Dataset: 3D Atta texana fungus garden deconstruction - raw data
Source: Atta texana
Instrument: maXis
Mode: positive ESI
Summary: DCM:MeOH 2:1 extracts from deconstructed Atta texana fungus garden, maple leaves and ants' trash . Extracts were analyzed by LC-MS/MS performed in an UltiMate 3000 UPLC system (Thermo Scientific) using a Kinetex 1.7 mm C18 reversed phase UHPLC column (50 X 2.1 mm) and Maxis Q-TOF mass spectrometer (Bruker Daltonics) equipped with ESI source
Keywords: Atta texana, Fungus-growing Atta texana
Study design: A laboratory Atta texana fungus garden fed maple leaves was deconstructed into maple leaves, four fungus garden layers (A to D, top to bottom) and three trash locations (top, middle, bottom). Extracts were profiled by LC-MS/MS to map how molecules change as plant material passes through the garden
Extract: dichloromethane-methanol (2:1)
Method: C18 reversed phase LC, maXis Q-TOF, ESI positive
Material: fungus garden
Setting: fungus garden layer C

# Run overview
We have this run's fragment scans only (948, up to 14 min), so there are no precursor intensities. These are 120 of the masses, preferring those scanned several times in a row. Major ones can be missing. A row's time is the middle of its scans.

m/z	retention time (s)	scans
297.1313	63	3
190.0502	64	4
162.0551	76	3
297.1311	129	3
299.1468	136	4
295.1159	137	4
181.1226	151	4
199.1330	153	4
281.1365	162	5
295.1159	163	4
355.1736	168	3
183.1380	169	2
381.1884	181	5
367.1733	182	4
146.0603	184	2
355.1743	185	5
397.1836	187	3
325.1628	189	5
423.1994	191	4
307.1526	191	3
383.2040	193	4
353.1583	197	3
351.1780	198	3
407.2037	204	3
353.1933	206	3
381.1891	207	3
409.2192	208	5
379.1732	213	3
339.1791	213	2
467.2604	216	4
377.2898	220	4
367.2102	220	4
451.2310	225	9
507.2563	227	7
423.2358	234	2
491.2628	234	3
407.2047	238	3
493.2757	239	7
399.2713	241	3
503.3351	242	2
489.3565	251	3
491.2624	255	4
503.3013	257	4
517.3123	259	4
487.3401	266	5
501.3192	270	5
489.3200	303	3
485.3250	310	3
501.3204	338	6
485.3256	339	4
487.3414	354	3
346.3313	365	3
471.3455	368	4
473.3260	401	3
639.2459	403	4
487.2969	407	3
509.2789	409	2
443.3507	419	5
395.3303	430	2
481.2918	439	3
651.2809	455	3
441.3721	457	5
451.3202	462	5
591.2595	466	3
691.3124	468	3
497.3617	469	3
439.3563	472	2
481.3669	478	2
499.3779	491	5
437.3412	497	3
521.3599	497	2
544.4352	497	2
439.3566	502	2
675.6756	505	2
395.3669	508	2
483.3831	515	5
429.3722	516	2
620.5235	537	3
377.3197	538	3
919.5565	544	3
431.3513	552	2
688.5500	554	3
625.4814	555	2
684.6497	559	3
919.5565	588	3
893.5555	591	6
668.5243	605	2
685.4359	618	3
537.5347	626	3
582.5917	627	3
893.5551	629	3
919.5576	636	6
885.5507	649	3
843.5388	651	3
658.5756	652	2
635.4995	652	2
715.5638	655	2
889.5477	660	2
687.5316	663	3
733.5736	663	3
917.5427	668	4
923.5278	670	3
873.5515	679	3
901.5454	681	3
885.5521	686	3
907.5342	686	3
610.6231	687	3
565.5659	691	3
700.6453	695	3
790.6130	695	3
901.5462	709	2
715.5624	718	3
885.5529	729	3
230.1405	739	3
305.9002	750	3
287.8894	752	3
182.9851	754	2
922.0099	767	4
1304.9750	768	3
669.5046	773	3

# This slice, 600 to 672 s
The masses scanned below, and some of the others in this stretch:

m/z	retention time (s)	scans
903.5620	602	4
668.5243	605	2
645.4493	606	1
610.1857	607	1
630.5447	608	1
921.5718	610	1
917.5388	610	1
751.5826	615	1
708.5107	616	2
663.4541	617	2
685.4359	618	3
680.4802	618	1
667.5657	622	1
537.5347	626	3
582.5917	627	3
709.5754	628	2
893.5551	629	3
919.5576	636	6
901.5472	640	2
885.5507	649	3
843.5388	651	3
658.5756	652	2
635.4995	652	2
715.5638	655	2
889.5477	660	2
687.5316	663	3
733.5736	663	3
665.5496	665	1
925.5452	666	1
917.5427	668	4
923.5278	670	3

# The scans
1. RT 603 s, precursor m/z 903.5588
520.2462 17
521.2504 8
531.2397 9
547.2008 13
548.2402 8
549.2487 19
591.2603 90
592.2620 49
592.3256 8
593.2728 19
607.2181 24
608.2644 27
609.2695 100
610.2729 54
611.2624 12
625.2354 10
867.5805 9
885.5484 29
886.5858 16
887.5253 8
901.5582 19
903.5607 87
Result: Tentative composition C55H75N4O7+. This scan alone may not settle the call.
Peaks:
547.2008: C34H29NO6+•
549.2487: C33H33N4O4+
591.2603: C35H35N4O5+
592.3256: C35H46NO7+
593.2728: C35H37N4O5+
607.2181: C34H31N4O7+
608.2644: C37H38NO7+
609.2695: C35H37N4O6+
611.2624: C35H37N3O7+•
885.5484: C55H73N4O6+ (H2O lost)

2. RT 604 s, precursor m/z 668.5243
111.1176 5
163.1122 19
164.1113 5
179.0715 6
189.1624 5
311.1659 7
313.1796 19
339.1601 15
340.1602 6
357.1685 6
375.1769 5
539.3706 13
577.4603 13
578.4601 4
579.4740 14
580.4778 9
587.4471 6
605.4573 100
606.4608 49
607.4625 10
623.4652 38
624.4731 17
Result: Precursor loses C2H7N to 623.4652, C3H9NO2 to 577.4603. Fragments with one fitting formula: 163.1122 C11H15O+. Formula: undetermined. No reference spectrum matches.

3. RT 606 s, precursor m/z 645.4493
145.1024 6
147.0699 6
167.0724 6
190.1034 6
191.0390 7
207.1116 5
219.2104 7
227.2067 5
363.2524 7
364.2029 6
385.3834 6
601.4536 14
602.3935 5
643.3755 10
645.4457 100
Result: Tentative composition C40H62NaO5+. This ion alone may not settle the call.

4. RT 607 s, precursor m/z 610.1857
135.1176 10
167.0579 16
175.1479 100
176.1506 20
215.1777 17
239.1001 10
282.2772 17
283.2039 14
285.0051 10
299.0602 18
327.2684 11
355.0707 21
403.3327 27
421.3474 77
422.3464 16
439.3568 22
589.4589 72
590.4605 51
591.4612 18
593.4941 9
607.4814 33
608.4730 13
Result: Reads as siloxane background ion. This scan alone may not settle the call.

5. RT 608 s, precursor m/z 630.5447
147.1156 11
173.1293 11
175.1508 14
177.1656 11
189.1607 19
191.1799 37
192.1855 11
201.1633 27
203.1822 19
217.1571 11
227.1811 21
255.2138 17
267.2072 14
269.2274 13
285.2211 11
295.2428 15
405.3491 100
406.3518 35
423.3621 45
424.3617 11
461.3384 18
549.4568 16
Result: Tentative composition C40H72NO4+. This scan alone may not settle the call. Some main peaks are unassigned, so the spectrum may be mixed.

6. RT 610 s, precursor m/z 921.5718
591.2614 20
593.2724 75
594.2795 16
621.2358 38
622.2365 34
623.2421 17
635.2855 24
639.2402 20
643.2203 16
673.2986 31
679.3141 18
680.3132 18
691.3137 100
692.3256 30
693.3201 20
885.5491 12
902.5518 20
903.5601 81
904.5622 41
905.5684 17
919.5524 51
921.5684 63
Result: Tentative composition C55H77N4O8+.
Peaks:
591.2614: C35H35N4O5+
594.2795: C32H40N3O8+
621.2358: C37H35NO8+•
635.2855: C37H39N4O6+
679.3141: C39H43N4O7+
691.3137: C42H45NO8+•
885.5491: C55H73N4O6+ (2 H2O lost)
902.5518: C55H74N4O7+•
903.5601: C55H75N4O7+ (H2O lost)
921.5684: precursor

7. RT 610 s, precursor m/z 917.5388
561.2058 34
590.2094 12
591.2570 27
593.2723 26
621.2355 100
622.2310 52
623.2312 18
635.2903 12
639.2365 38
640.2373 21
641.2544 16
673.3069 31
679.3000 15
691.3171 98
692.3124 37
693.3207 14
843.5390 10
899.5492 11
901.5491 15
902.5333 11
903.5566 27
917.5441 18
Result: Tentative composition C55H73N4O8+. This scan alone may not settle the call.

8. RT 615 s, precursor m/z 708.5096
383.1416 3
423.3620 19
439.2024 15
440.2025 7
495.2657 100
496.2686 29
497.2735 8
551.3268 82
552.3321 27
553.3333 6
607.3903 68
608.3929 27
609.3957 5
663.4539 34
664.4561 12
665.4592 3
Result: Precursor loses C2H7N to 663.4539. Ranked ion formulas (unconfirmed): C46H66N3O3+ 0.11. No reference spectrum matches.

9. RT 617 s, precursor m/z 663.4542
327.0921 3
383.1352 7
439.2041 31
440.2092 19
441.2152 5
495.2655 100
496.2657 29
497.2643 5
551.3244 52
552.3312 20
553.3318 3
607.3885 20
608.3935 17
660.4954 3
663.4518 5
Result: Neutral formula C42H63O4P ([M+H]+); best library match Tris(2,4-di-tert-butylphenyl)phosphate, SMILES CC(C)(C)c1ccc(OP(=O)(Oc2ccc(C(C)(C)C)cc2C(C)(C)C)Oc2ccc(C(C)(C)C)cc2C(C)(C)C)c(C(C)(C)C)c1. Belongs to Organic acids and derivatives > Organic phosphoric acids and derivatives.
Peaks:
439.2041: C26H32O4P+
440.2092: C26H33O4P+•
495.2655: C30H40O4P+
607.3885: C38H56O4P+ (C4H8 lost)
663.4518: precursor

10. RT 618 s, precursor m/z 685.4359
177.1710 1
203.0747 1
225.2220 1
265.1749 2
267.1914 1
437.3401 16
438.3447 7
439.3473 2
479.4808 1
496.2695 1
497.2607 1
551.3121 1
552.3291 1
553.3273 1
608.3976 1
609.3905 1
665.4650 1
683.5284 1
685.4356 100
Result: Appears at about the same time as scan 9, and the two masses fit one molecule, C42H63O4P, as [M+H]+ there and [M+Na]+ here. So this ion is probably C42H63NaO4P+.

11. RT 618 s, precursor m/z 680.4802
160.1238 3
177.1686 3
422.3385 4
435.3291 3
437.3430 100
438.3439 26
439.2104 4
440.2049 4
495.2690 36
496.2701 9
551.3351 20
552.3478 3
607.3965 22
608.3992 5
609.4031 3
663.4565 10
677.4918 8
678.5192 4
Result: Elutes with scan 9, and together they fit one molecule, C42H63O4P, as [M+H]+ there and [M+NH4]+ here. That would make the ion C42H67NO4P+.

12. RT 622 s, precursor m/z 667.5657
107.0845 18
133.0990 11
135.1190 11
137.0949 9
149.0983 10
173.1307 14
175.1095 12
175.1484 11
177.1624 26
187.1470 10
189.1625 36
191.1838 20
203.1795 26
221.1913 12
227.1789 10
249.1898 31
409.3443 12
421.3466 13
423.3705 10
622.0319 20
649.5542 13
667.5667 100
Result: Tentative composition C44H75O4+.

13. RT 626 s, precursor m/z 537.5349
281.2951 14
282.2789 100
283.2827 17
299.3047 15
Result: Tentatively N-[2-(hexadecanoylamino)ethyl]hexadecanamide, CCCCCCCCCCCCCCCC(=O)NCCNC(=O)CCCCCCCCCCCCCCC or a related isomer (C34H68N2O2, [M+H]+). Class: Fatty Acyls.
Peaks:
281.2951: C18H37N2+
282.2789: C18H36NO+
299.3047: C18H39N2O+

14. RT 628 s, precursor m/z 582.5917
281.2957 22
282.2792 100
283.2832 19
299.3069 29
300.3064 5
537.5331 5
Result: Likely N-[2-(hexadecanoylamino)ethyl]octadecanamide, CCCCCCCCCCCCCCCCCC(=O)NCCNC(=O)CCCCCCCCCCCCCCC or a close isomer (C36H72N2O2, [M+NH4]+).
Peaks:
281.2957: C18H37N2+
282.2792: C18H36NO+
299.3069: C18H39N2O+
537.5331: C34H69N2O2+ (C2H7N lost)

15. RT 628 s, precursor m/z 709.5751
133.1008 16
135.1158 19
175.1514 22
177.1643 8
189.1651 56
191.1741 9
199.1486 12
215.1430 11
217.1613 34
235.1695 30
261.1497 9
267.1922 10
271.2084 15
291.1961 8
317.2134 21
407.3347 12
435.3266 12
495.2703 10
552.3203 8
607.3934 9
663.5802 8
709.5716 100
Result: Tentative composition C46H77O5+. This scan alone may not settle the call.

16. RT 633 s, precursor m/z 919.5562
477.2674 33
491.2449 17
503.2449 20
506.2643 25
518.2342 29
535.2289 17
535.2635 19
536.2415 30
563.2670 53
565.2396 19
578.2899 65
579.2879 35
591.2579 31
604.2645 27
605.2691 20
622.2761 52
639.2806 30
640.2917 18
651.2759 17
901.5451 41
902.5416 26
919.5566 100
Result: Precursor loses H2O to 901.5451. Formula: undetermined. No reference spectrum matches.

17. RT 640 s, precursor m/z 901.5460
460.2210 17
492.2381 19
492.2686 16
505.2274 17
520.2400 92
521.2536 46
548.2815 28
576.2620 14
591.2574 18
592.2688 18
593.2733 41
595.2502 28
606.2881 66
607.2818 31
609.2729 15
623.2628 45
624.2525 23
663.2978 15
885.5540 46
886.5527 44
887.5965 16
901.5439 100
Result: Tentative composition C55H73N4O7+. This scan alone may not settle the call.
Candidates for C55H72N4O7 [M+H]+, with the chance of each:
C=CC1=C(C)C2=NC1=CC1=NC(=C(CC)C1=CO)C=c1[nH]c3c(c1C)C(=O)C(O)(C(=O)OC)C=3C1=NC(=C2)C(C)C1CCC(=O)OCC=C(C)CCCC(C)CCCC(C)CCCC(C)C: 13%
C=CC1=C(C)C2=NC1=CC1=NC(=CC3=NC4=C(C5=NC(=C2)C(C)C5CCC(=O)OCC=C(C)CCCC(C)CCCC(C)CCCC(C)C)C2(C(=O)OC)OOC2(O)C4=C3C)C(CC)=C1C: 6%
C=CC1=C(C)C2=NC1=CC1=NC(=CC3=NC4=C(C5=NC(=C2)C(C)C5CCC(=O)OCC=C(C)CCCC(C)CCCC(C)CCCC(C)C)C(O)(C(=O)OC)OC(=O)C4=C3C)C(CC)=C1C (in silico): 3%
other: 78%
Peaks:
460.2210: C27H30N3O4+
492.2381: C29H34NO6+
520.2400: C38H32O2+•
576.2620: C36H36N2O5+•
591.2574: C35H35N4O5+
592.2688: C37H38NO6+
593.2733: C35H37N4O5+
607.2818: C37H39N2O6+
609.2729: C35H37N4O6+
623.2628: C36H37N3O7+•
901.5439: precursor

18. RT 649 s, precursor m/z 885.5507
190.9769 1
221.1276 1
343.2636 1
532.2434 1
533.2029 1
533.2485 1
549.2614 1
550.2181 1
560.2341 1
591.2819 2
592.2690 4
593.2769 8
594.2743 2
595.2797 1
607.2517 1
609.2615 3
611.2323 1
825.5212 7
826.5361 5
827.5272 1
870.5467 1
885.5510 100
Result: Tentative composition C55H73N4O6+. This scan alone may not settle the call.
Peaks:
221.1276: C12H17N2O2+
343.2636: C23H35O2+
532.2434: C30H34N3O6+
549.2614: C36H37O5+
550.2181: C32H30N4O5+•
591.2819: C37H39N2O5+
592.2690: C37H38NO6+
593.2769: C35H37N4O5+
607.2517: C35H35N4O6+
825.5212: C54H69N2O5+ (CH4N2O lost)
885.5510: precursor

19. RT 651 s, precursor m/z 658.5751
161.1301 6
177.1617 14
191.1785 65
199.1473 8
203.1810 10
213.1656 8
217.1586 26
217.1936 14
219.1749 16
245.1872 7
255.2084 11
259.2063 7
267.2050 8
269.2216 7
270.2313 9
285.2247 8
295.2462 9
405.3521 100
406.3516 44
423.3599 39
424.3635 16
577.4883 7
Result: Tentative composition C42H76NO4+. This scan alone may not settle the call. Some main peaks are unassigned, so the spectrum may be mixed.

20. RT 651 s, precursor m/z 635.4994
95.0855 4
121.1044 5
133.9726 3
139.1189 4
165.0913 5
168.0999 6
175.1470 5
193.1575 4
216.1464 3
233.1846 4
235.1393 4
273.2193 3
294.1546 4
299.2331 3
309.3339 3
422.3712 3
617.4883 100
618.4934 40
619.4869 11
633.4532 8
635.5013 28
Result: Precursor loses H2O to 617.4883. Ranked ion formulas (unconfirmed): C37H67N2O6+ 0.90. Top candidate: [M+H]+ of C37H66N2O6. Assuming C37H67N2O6+: peaks explained: 617.4883 C37H65N2O5+, 175.1470 C13H19+, 165.0913 C10H13O2+. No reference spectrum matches.

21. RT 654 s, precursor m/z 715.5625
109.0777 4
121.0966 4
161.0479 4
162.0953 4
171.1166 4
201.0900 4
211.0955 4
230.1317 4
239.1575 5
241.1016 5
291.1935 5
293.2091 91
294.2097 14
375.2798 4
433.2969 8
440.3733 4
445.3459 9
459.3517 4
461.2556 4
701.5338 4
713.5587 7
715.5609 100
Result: Tentative composition C46H76NaO4+. This scan alone may not settle the call.
Peaks:
201.0900: C13H13O2+
211.0955: C11H15O4+
241.1016: C19H13+
291.1935: C16H28NaO3+
293.2091: C16H30NaO3+

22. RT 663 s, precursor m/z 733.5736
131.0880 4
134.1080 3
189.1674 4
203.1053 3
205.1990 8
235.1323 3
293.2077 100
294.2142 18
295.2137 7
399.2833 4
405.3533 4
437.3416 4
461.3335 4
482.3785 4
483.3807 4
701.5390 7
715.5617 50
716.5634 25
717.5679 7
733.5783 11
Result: Tentative composition C46H78NaO5+.
Peaks:
293.2077: C16H30NaO3+
437.3416: C30H45O2+
715.5617: C46H76NaO4+ (H2O lost)
733.5783: precursor

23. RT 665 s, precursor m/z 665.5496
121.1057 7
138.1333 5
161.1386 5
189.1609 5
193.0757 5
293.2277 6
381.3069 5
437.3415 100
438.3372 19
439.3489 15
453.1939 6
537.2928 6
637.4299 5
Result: The ion is C44H73O4+. This scan alone may not settle the call.
Peaks:
437.3415: C30H45O2+

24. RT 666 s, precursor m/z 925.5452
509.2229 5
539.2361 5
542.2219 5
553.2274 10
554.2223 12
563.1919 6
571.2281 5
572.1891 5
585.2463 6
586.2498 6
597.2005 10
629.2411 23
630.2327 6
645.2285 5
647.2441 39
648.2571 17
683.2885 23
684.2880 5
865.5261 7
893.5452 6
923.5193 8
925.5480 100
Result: Tentative composition C55H74N4NaO7+.
Peaks:
539.2361: C30H34N3NaO5+•
542.2219: C35H30N2O4+•
572.1891: C33H29N2NaO6+•
586.2498: C31H37N3NaO7+
597.2005: C35H30N2NaO6+
629.2411: C37H36NNaO7+•
630.2327: C36H35N2NaO7+•
645.2285: C35H34N4NaO7+
647.2441: C35H36N4NaO7+
684.2880: C39H41N4NaO6+•
925.5480: precursor

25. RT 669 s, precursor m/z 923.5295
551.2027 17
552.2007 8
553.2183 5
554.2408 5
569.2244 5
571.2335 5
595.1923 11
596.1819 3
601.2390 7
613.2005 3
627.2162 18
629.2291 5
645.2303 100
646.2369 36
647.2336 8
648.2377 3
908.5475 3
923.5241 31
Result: C55H72N4NaO7+; most likely C55H72N4O7 as [M+Na]+. No structure assigned. This scan alone may not settle the call.
Peaks:
569.2244: C31H34N2NaO7+
595.1923: C34H28N4NaO5+
601.2390: C34H34N4NaO5+
629.2291: C38H33N2O7+
645.2303: C35H34N4NaO7+
646.2369: C35H35N4NaO7+•
923.5241: precursor

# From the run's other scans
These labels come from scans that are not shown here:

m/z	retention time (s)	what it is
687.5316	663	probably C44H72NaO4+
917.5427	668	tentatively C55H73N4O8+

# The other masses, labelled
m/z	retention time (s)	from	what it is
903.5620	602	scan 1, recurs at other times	tentatively C55H75N4O7+ (perhaps background, or a peak's tail)
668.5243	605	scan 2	no label
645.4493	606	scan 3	tentatively C40H62NaO5+
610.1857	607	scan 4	probably a siloxane background ion
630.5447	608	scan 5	tentatively C40H72NO4+ (the spectrum may be mixed)
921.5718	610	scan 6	tentatively C55H77N4O8+
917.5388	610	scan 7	tentatively C55H73N4O8+
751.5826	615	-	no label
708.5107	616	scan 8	no label
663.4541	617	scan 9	putatively Tris(2,4-di-tert-butylphenyl)phosphate, C42H63O4P [M+H]+, usually a lab contaminant
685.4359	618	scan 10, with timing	probably [M+Na]+ of the molecule that gives 663.4541 (putatively Tris(2,4-di-tert-butylphenyl)phosphate), usually a lab contaminant
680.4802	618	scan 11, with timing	probably [M+NH4]+ of the molecule that gives 663.4541 (putatively Tris(2,4-di-tert-butylphenyl)phosphate), usually a lab contaminant
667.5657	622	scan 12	tentatively C44H75O4+
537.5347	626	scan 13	tentatively N-[2-(hexadecanoylamino)ethyl]hexadecanamide or an isomer, C34H68N2O2 [M+H]+, usually a lab contaminant
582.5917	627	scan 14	likely N-[2-(hexadecanoylamino)ethyl]octadecanamide or an isomer, C36H72N2O2 [M+NH4]+, usually a lab contaminant
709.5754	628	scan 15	tentatively C46H77O5+
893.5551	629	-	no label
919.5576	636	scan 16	no label
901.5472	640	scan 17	tentatively C55H73N4O7+
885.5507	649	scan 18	tentatively C55H73N4O6+
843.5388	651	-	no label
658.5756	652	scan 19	tentatively C42H76NO4+ (the spectrum may be mixed)
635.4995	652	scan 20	no label
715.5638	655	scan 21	tentatively C46H76NaO4+
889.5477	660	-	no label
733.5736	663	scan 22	tentatively C46H78NaO5+
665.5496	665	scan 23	probably C44H73O4+
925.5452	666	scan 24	tentatively C55H74N4NaO7+
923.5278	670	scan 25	probably C55H72N4O7 [M+Na]+

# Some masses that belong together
- At 617 s, 3 masses probably come from one molecule, putatively Tris(2,4-di-tert-butylphenyl)phosphate (C42H63O4P), usually a lab contaminant: 663.4541 [M+H]+, 685.4359 [M+Na]+ and 680.4802 [M+NH4]+.